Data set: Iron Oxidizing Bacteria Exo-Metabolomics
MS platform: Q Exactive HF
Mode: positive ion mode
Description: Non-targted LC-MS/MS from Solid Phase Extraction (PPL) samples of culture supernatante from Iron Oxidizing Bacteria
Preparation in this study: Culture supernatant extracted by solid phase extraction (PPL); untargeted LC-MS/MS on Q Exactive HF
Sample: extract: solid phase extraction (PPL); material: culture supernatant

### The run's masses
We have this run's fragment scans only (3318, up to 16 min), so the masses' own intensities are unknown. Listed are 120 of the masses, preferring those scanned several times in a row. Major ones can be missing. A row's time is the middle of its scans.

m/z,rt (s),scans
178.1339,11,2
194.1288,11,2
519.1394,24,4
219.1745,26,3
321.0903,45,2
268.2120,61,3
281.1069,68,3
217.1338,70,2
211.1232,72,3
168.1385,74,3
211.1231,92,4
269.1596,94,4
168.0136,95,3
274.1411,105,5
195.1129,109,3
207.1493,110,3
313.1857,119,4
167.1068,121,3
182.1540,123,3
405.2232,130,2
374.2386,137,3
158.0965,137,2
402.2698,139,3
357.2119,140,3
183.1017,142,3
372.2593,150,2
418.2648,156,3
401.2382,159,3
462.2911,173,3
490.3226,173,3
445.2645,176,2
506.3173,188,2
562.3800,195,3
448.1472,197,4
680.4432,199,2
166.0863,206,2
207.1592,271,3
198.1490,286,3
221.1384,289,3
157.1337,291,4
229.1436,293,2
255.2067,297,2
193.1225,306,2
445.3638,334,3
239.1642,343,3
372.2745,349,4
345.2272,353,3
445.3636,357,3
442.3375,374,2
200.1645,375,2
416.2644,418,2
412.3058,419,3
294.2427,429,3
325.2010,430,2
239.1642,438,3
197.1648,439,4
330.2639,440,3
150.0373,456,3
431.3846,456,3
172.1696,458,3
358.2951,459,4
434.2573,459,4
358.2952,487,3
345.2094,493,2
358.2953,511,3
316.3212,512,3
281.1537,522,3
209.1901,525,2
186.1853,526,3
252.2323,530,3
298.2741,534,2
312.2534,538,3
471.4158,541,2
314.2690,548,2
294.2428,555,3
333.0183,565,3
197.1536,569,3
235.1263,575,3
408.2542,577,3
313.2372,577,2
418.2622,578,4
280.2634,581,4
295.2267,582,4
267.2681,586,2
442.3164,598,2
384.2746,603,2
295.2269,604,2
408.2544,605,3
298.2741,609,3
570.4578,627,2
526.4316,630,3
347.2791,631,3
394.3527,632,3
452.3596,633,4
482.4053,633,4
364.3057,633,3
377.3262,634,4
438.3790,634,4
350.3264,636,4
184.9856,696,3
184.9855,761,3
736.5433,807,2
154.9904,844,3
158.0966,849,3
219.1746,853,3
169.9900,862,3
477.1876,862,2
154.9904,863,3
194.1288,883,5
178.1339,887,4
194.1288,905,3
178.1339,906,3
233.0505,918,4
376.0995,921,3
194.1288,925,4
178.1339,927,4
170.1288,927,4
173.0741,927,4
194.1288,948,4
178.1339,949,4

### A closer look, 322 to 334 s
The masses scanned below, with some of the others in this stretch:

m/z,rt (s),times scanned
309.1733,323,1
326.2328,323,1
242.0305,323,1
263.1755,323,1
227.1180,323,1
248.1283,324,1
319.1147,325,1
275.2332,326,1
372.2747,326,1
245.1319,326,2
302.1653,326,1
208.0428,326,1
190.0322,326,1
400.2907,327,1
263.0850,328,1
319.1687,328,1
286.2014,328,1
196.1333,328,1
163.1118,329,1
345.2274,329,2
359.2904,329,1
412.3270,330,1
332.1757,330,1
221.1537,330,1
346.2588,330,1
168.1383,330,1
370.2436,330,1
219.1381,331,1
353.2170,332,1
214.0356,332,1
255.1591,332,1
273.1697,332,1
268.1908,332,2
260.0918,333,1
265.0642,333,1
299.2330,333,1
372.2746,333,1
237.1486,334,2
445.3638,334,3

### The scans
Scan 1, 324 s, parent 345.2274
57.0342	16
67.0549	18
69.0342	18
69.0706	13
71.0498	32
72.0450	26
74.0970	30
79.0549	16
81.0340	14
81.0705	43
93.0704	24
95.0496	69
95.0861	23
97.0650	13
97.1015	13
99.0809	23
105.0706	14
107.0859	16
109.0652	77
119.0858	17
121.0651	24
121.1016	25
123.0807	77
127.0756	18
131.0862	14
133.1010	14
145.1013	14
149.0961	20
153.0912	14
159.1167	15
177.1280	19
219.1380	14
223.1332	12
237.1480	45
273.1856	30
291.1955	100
Ion C18H33O6+, likely [M+H]+ of C18H32O6; structure open. (p = 0.95).
Candidates for C18H32O6 [M+H]+, with the chance of each:
- delta14-9-PhytoF, CCC(O)C=CC(O)C1CC(O)C(CCCCCCCC(=O)O)O1 (0.08)
- FA 18:2+4O, CCC(O)C1CC(O)C(C=CC(O)CCCCCCCC(=O)O)O1 (0.05)
- delta14-10-PhytoF, CCC(O)C=CC1OC(C(O)CCCCCCCC(=O)O)CC1O (0.04)
- not listed (0.83)
Fragment ions:
- 57.0342 C3H5O+
- 67.0549 C5H7+
- 69.0342 C4H5O+
- 69.0706 C5H9+
- 71.0498 C4H7O+
- 79.0549 C6H7+
- 81.0340 C5H5O+
- 81.0705 C6H9+
- 93.0704 C7H9+
- 95.0496 C6H7O+
- 95.0861 C7H11+
- 97.0650 C6H9O+
- 97.1015 C7H13+
- 99.0809 C6H11O+
- 105.0706 C8H9+
- 107.0859 C8H11+
- 109.0652 C7H9O+
- 119.0858 C9H11+
- 121.0651 C8H9O+
- 121.1016 C9H13+
- 123.0807 C8H11O+
- 127.0756 C7H11O2+
- 131.0862 C10H11+
- 133.1010 C10H13+
- 145.1013 C11H13+
- 149.0961 C10H13O+
- 153.0912 C9H13O2+
- 159.1167 C12H15+
- 177.1280 C12H17O+
- 273.1856 C18H25O2+
- 291.1955 C18H27O3+

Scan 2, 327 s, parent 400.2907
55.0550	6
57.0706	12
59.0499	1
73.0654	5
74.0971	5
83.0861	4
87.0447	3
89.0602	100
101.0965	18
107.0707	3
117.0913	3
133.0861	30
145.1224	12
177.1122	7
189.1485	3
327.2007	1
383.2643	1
Likely CCCCOCCOCCOCCOCCOCCOCCOCCO (C18H38O8, [M+NH4]+). (p = 0.72). Likely class: Organooxygen compounds.
Candidates for C18H38O8 [M+NH4]+, with the chance of each:
- CCCCOCCOCCOCCOCCOCCOCCOCCO (0.72)
- not listed (0.28)
Fragment ions:
- 55.0550 C4H7+
- 57.0706 C4H9+
- 73.0654 C4H9O+
- 89.0602 C4H9O2+
- 101.0965 C6H13O+
- 133.0861 C6H13O3+
- 145.1224 C8H17O2+
- 177.1122 C8H17O4+

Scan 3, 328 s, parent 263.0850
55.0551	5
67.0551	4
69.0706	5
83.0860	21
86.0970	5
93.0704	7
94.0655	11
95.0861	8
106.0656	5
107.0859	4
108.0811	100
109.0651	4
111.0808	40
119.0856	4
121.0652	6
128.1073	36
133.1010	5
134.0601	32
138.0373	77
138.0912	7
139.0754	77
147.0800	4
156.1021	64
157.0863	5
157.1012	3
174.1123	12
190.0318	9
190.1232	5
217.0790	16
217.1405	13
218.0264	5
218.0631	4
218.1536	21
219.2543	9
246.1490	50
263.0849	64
Tentative composition C13H15N2O2S+. (p = 0.52).
Fragment ions:
- 55.0551 C4H7+
- 69.0706 C5H9+
- 83.0860 C6H11+
- 93.0704 C7H9+
- 94.0655 C6H8N+
- 95.0861 C7H11+
- 106.0656 C7H8N+
- 107.0859 C8H11+
- 108.0811 C7H10N+
- 111.0808 C7H11O+
- 119.0856 C9H11+
- 121.0652 C8H9O+
- 133.1010 C10H13+
- 134.0601 C8H8NO+
- 138.0373 C7H8NS+
- 138.0912 C8H12NO+
- 139.0754 C8H11O2+
- 190.0318 C10H8NOS+
- 263.0849 C13H15N2O2S+ precursor

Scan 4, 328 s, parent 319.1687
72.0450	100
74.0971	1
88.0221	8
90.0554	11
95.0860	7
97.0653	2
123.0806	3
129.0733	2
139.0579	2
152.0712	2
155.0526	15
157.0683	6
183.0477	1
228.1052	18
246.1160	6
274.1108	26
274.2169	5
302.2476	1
Losses from the precursor: C2H7N to 274.1108, C3H9NO2 to 228.1052. Candidate ion formulas, none certain: C14H27N2O4S+, score 0.78. The first would be C14H26N2O4S as [M+H]+. Under C14H27N2O4S+: assigned product ions: 274.1108 C12H20NO4S+, 246.1160 C11H20NO3S+, 228.1052 C11H18NO2S+, 157.0683 C8H13OS+, 155.0526 C8H11OS+, 95.0860 C7H11+, 90.0554 C3H8NO2+, 88.0221 C3H6NS+, 72.0450 C3H6NO+. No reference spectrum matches.

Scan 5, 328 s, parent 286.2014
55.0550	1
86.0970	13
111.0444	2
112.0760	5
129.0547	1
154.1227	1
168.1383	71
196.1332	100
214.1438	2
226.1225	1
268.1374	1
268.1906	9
The ion is C15H28NO4+. (p = 0.99).
Fragment ions:
- 86.0970 C5H12N+
- 112.0760 C6H10NO+
- 168.1383 C10H18NO+
- 196.1332 C11H18NO2+
- 268.1906 C15H26NO3+

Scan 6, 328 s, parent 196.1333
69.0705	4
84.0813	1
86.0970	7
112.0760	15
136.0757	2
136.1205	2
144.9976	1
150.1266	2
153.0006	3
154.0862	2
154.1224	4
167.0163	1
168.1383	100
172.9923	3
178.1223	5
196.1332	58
The ion is C11H18NO2+. (p = 1.00).
Fragment ions:
- 69.0705 C5H9+
- 86.0970 C5H12N+
- 112.0760 C6H10NO+
- 168.1383 C10H18NO+
- 178.1223 C11H16NO+
- 196.1332 C11H18NO2+ precursor

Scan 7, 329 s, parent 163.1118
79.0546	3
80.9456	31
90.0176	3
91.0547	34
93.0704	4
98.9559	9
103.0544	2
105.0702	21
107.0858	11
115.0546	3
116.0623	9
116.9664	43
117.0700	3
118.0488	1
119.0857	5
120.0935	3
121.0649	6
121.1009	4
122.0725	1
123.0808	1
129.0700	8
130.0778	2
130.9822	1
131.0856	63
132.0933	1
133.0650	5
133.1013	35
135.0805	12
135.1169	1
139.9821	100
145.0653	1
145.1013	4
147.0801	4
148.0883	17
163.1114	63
Tentative composition C11H15O+. (p = 0.84).
Fragment ions:
- 91.0547 C7H7+
- 93.0704 C7H9+
- 105.0702 C8H9+
- 107.0858 C8H11+
- 119.0857 C9H11+
- 121.0649 C8H9O+
- 129.0700 C10H9+
- 131.0856 C10H11+
- 133.0650 C9H9O+
- 133.1013 C10H13+
- 135.0805 C9H11O+
- 148.0883 C10H12O+•
- 163.1114 C11H15O+ precursor

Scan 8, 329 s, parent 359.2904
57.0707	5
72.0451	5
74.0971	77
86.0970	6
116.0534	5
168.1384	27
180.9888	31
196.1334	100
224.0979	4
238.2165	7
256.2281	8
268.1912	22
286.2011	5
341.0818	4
Low-mass fragments fit 168.1384 C10H18NO+, 86.0970 C5H12N+, 74.0971 C4H12N+, 72.0451 C3H6NO+. No formula scored well. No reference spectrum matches.

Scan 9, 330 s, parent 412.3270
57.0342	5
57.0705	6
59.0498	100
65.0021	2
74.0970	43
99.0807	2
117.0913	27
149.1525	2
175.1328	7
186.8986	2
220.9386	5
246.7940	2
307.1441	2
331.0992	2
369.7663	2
Tentative composition C20H46NO7+. The call may need more than this one scan. (p = 0.73).
Fragment ions:
- 57.0342 C3H5O+
- 57.0705 C4H9+
- 59.0498 C3H7O+
- 117.0913 C6H13O2+
- 175.1328 C9H19O3+

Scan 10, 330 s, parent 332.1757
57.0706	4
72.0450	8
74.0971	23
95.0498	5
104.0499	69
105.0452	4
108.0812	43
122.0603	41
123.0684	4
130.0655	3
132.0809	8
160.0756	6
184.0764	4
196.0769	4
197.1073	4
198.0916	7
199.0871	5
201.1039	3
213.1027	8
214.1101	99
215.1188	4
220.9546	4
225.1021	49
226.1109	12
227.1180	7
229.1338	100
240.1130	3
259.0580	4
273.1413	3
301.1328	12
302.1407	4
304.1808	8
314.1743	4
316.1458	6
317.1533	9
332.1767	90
Ion C21H22N3O+, likely [M+H]+ of C21H21N3O; structure open. (p = 0.82).
Fragment ions:
- 72.0450 C3H6NO+
- 74.0971 C4H12N+
- 95.0498 C6H7O+
- 104.0499 C7H6N+
- 108.0812 C7H10N+
- 122.0603 C7H8NO+
- 132.0809 C9H10N+
- 160.0756 C10H10NO+
- 184.0764 C12H10NO+
- 196.0769 C13H10NO+
- 198.0916 C13H12NO+
- 199.0871 C12H11N2O+
- 213.1027 C13H13N2O+
- 214.1101 C13H14N2O+•
- 225.1021 C14H13N2O+
- 226.1109 C14H14N2O+•
- 227.1180 C14H15N2O+
- 229.1338 C14H17N2O+
- 304.1808 C20H22N3+
- 316.1458 C20H18N3O+
- 332.1767 C21H22N3O+ precursor

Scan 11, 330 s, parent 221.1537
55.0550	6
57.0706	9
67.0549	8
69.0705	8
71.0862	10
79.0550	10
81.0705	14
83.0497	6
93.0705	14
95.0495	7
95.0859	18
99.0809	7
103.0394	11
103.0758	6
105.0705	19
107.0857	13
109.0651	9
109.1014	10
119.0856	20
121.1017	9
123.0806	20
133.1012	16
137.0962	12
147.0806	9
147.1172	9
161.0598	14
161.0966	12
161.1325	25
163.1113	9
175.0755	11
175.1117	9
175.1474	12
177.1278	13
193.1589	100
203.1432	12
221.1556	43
The ion is C14H21O2+. (p = 1.00).
Fragment ions:
- 55.0550 C4H7+
- 57.0706 C4H9+
- 67.0549 C5H7+
- 69.0705 C5H9+
- 71.0862 C5H11+
- 79.0550 C6H7+
- 81.0705 C6H9+
- 83.0497 C5H7O+
- 93.0705 C7H9+
- 95.0495 C6H7O+
- 95.0859 C7H11+
- 99.0809 C6H11O+
- 103.0758 C5H11O2+
- 105.0705 C8H9+
- 107.0857 C8H11+
- 109.0651 C7H9O+
- 109.1014 C8H13+
- 119.0856 C9H11+
- 121.1017 C9H13+
- 123.0806 C8H11O+
- 133.1012 C10H13+
- 137.0962 C9H13O+
- 147.0806 C10H11O+
- 147.1172 C11H15+
- 161.0966 C11H13O+
- 161.1325 C12H17+
- 163.1113 C11H15O+
- 175.1117 C12H15O+
- 177.1278 C12H17O+
- 193.1589 C13H21O+
- 203.1432 C14H19O+
- 221.1556 C14H21O2+ precursor

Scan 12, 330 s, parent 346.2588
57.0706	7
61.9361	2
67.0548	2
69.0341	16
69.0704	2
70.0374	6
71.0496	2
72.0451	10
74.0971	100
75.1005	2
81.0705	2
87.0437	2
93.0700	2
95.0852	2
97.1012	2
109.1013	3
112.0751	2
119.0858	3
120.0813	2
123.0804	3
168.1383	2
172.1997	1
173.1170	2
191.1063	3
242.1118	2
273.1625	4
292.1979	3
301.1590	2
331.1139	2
Ion C18H36NO5+, likely [M+H]+ of C18H35NO5; structure open. (p = 0.83).
Fragment ions:
- 57.0706 C4H9+
- 69.0341 C4H5O+
- 72.0451 C3H6NO+
- 74.0971 C4H12N+

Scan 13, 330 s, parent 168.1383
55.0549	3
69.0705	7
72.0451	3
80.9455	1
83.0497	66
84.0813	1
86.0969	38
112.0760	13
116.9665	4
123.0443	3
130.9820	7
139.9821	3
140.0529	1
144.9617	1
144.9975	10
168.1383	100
The ion is C10H18NO+. Possibly formed in the source. (p = 1.00).
Fragment ions:
- 55.0549 C4H7+
- 69.0705 C5H9+
- 83.0497 C5H7O+
- 86.0969 C5H12N+
- 112.0760 C6H10NO+
- 168.1383 C10H18NO+ precursor

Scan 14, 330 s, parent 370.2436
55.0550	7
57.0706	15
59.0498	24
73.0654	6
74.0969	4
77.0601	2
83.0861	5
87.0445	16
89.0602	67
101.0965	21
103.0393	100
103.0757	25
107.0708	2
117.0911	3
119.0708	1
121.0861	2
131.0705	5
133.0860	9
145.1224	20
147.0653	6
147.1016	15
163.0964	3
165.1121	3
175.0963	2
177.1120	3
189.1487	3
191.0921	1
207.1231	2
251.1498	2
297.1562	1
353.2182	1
Ion C16H36NO8+, likely [M+NH4]+ of C16H32O8; structure open. (p = 0.98).
Candidates for C16H32O8 [M+NH4]+, with the chance of each:
- CCCCOCCOCCOCCOCCOCCOCC(=O)O (0.43)
- not listed (0.57)
Fragment ions:
- 55.0550 C4H7+
- 57.0706 C4H9+
- 59.0498 C3H7O+
- 73.0654 C4H9O+
- 83.0861 C6H11+
- 87.0445 C4H7O2+
- 89.0602 C4H9O2+
- 101.0965 C6H13O+
- 103.0393 C4H7O3+
- 103.0757 C5H11O2+
- 131.0705 C6H11O3+
- 133.0860 C6H13O3+
- 145.1224 C8H17O2+
- 147.0653 C6H11O4+
- 147.1016 C7H15O3+

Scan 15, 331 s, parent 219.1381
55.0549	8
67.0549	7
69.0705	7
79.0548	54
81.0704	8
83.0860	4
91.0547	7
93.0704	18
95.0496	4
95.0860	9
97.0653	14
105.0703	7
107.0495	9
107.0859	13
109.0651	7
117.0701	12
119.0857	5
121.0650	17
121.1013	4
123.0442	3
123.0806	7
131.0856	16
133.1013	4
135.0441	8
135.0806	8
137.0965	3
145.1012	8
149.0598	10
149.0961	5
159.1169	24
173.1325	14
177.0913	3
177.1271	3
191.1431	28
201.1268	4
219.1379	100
The ion is C14H19O2+. (p = 1.00).
Fragment ions:
- 55.0549 C4H7+
- 67.0549 C5H7+
- 69.0705 C5H9+
- 79.0548 C6H7+
- 81.0704 C6H9+
- 83.0860 C6H11+
- 91.0547 C7H7+
- 93.0704 C7H9+
- 95.0496 C6H7O+
- 95.0860 C7H11+
- 97.0653 C6H9O+
- 105.0703 C8H9+
- 107.0495 C7H7O+
- 107.0859 C8H11+
- 109.0651 C7H9O+
- 117.0701 C9H9+
- 119.0857 C9H11+
- 121.0650 C8H9O+
- 121.1013 C9H13+
- 123.0442 C7H7O2+
- 123.0806 C8H11O+
- 131.0856 C10H11+
- 133.1013 C10H13+
- 135.0441 C8H7O2+
- 135.0806 C9H11O+
- 137.0965 C9H13O+
- 145.1012 C11H13+
- 149.0598 C9H9O2+
- 149.0961 C10H13O+
- 159.1169 C12H15+
- 173.1325 C13H17+
- 177.0913 C11H13O2+
- 177.1271 C12H17O+
- 191.1431 C13H19O+
- 219.1379 C14H19O2+ precursor

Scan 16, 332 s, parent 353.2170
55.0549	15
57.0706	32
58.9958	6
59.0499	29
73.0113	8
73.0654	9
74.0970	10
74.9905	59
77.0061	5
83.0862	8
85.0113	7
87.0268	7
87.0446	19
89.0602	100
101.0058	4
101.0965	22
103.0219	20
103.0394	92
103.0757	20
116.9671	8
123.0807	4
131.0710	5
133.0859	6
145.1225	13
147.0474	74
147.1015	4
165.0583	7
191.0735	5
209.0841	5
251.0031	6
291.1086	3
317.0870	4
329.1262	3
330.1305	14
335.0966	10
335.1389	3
Elutes with scan 14, and together they fit one molecule, C16H32O8, as [M+NH4]+ there and [M+H]+ here. The ion is then C16H33O8+.
Candidates for C16H32O8 [M+H]+, with the chance of each:
- CCCCOCCOCCOCCOCCOCCOCC(=O)O (0.53)
- not listed (0.47)
Fragment ions:
- 55.0549 C4H7+
- 57.0706 C4H9+
- 59.0499 C3H7O+
- 73.0654 C4H9O+
- 83.0862 C6H11+
- 87.0446 C4H7O2+
- 89.0602 C4H9O2+
- 101.0965 C6H13O+
- 103.0394 C4H7O3+
- 103.0757 C5H11O2+
- 123.0807 C8H11O+
- 131.0710 C6H11O3+
- 133.0859 C6H13O3+
- 145.1225 C8H17O2+
- 147.1015 C7H15O3+

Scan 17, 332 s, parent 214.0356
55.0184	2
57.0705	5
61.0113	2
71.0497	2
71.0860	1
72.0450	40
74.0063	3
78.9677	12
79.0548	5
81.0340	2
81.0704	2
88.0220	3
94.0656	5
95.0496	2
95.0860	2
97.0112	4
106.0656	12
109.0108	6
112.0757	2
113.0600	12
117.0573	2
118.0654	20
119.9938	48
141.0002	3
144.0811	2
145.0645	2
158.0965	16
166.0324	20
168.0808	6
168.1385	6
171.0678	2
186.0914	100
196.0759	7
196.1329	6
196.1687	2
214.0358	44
Losses from the precursor: CH4S to 166.0324. Low-mass fragments fit 72.0450 C3H6NO+. No formula scored well. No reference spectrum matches.

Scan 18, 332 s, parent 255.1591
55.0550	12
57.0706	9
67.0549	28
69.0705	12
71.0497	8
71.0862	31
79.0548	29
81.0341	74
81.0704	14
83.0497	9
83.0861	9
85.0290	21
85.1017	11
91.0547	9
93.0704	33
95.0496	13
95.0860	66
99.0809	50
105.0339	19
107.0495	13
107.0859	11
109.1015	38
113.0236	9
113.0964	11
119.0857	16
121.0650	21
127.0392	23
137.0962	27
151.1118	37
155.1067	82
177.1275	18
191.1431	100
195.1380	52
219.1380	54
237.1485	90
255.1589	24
The ion is C14H23O4+. (p = 1.00).
Fragment ions:
- 55.0550 C4H7+
- 57.0706 C4H9+
- 67.0549 C5H7+
- 69.0705 C5H9+
- 71.0497 C4H7O+
- 71.0862 C5H11+
- 79.0548 C6H7+
- 81.0341 C5H5O+
- 81.0704 C6H9+
- 83.0497 C5H7O+
- 83.0861 C6H11+
- 85.0290 C4H5O2+
- 85.1017 C6H13+
- 91.0547 C7H7+
- 93.0704 C7H9+
- 95.0496 C6H7O+
- 95.0860 C7H11+
- 99.0809 C6H11O+
- 105.0339 C7H5O+
- 107.0495 C7H7O+
- 107.0859 C8H11+
- 109.1015 C8H13+
- 113.0236 C5H5O3+
- 113.0964 C7H13O+
- 119.0857 C9H11+
- 121.0650 C8H9O+
- 127.0392 C6H7O3+
- 137.0962 C9H13O+
- 151.1118 C10H15O+
- 155.1067 C9H15O2+
- 177.1275 C12H17O+
- 191.1431 C13H19O+
- 195.1380 C12H19O2+
- 219.1380 C14H19O2+
- 237.1485 C14H21O3+
- 255.1589 C14H23O4+ precursor

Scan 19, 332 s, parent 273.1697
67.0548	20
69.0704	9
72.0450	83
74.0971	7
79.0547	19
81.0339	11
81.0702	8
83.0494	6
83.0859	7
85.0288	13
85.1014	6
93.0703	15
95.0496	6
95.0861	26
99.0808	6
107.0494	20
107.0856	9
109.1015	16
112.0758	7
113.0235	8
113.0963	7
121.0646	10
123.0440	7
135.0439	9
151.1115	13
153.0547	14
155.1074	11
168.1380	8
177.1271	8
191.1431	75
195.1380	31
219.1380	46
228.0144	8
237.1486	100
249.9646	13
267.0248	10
Ion C14H25O5+, likely [M+H]+ of C14H24O5; structure open. (p = 0.88).
Fragment ions:
- 67.0548 C5H7+
- 69.0704 C5H9+
- 79.0547 C6H7+
- 81.0339 C5H5O+
- 81.0702 C6H9+
- 83.0494 C5H7O+
- 83.0859 C6H11+
- 85.0288 C4H5O2+
- 85.1014 C6H13+
- 93.0703 C7H9+
- 95.0496 C6H7O+
- 95.0861 C7H11+
- 99.0808 C6H11O+
- 107.0494 C7H7O+
- 107.0856 C8H11+
- 109.1015 C8H13+
- 113.0235 C5H5O3+
- 113.0963 C7H13O+
- 121.0646 C8H9O+
- 123.0440 C7H7O2+
- 135.0439 C8H7O2+
- 151.1115 C10H15O+
- 155.1074 C9H15O2+
- 177.1271 C12H17O+
- 191.1431 C13H19O+
- 195.1380 C12H19O2+
- 219.1380 C14H19O2+
- 237.1486 C14H21O3+

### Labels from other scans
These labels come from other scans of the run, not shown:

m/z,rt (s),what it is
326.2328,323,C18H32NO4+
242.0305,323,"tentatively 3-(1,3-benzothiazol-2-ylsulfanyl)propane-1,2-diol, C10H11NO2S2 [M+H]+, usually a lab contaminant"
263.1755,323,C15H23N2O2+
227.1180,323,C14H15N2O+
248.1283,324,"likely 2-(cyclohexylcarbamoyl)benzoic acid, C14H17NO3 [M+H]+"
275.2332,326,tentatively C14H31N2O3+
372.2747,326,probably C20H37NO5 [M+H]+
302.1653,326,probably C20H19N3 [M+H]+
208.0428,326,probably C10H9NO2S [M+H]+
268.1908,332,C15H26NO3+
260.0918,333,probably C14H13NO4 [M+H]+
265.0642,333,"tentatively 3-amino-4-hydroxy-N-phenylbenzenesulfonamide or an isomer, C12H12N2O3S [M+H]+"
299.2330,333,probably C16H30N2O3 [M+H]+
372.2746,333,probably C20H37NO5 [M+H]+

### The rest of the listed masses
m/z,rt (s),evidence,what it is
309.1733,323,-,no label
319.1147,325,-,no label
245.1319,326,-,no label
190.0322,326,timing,probably [M+H-H2O]+ of the molecule that gives 208.0428 (C10H9NO2S)
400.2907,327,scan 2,"likely CCCCOCCOCCOCCOCCOCCOCCOCCO, C18H38O8 [M+NH4]+, usually a lab contaminant"
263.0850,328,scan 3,tentatively C13H15N2O2S+
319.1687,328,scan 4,no label
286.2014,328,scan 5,C15H28NO4+
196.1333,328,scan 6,C11H18NO2+
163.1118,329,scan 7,tentatively C11H15O+
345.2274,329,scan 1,probably C18H32O6 [M+H]+
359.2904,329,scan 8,no label
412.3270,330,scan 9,tentatively C20H46NO7+
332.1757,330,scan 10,probably C21H21N3O [M+H]+
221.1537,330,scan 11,C14H21O2+
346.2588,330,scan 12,probably C18H35NO5 [M+H]+
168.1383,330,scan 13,C10H18NO+
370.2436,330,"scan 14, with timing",probably [M+NH4]+ of the molecule that gives 353.2170 (C16H32O8)
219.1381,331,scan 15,C14H19O2+
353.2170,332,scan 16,probably C16H32O8 [M+H]+
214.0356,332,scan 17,no label
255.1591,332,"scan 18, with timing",probably [M+H-H2O]+ of the molecule that gives 273.1697 (C14H24O5)
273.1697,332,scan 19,probably C14H24O5 [M+H]+
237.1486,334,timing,probably [M+H-2H2O]+ of the molecule that gives 273.1697 (C14H24O5)
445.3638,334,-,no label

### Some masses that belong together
- At 326 s, 2 masses probably come from one molecule, C10H9NO2S: 208.0428 [M+H]+ and 190.0322 [M+H-H2O]+.
- At 332 s, 2 masses probably come from one molecule, C16H32O8: 353.2170 [M+H]+ and 370.2436 [M+NH4]+.
- At 332 s, 3 masses probably come from one molecule, C14H24O5: 273.1697 [M+H]+, 255.1591 [M+H-H2O]+ and 237.1486 [M+H-2H2O]+.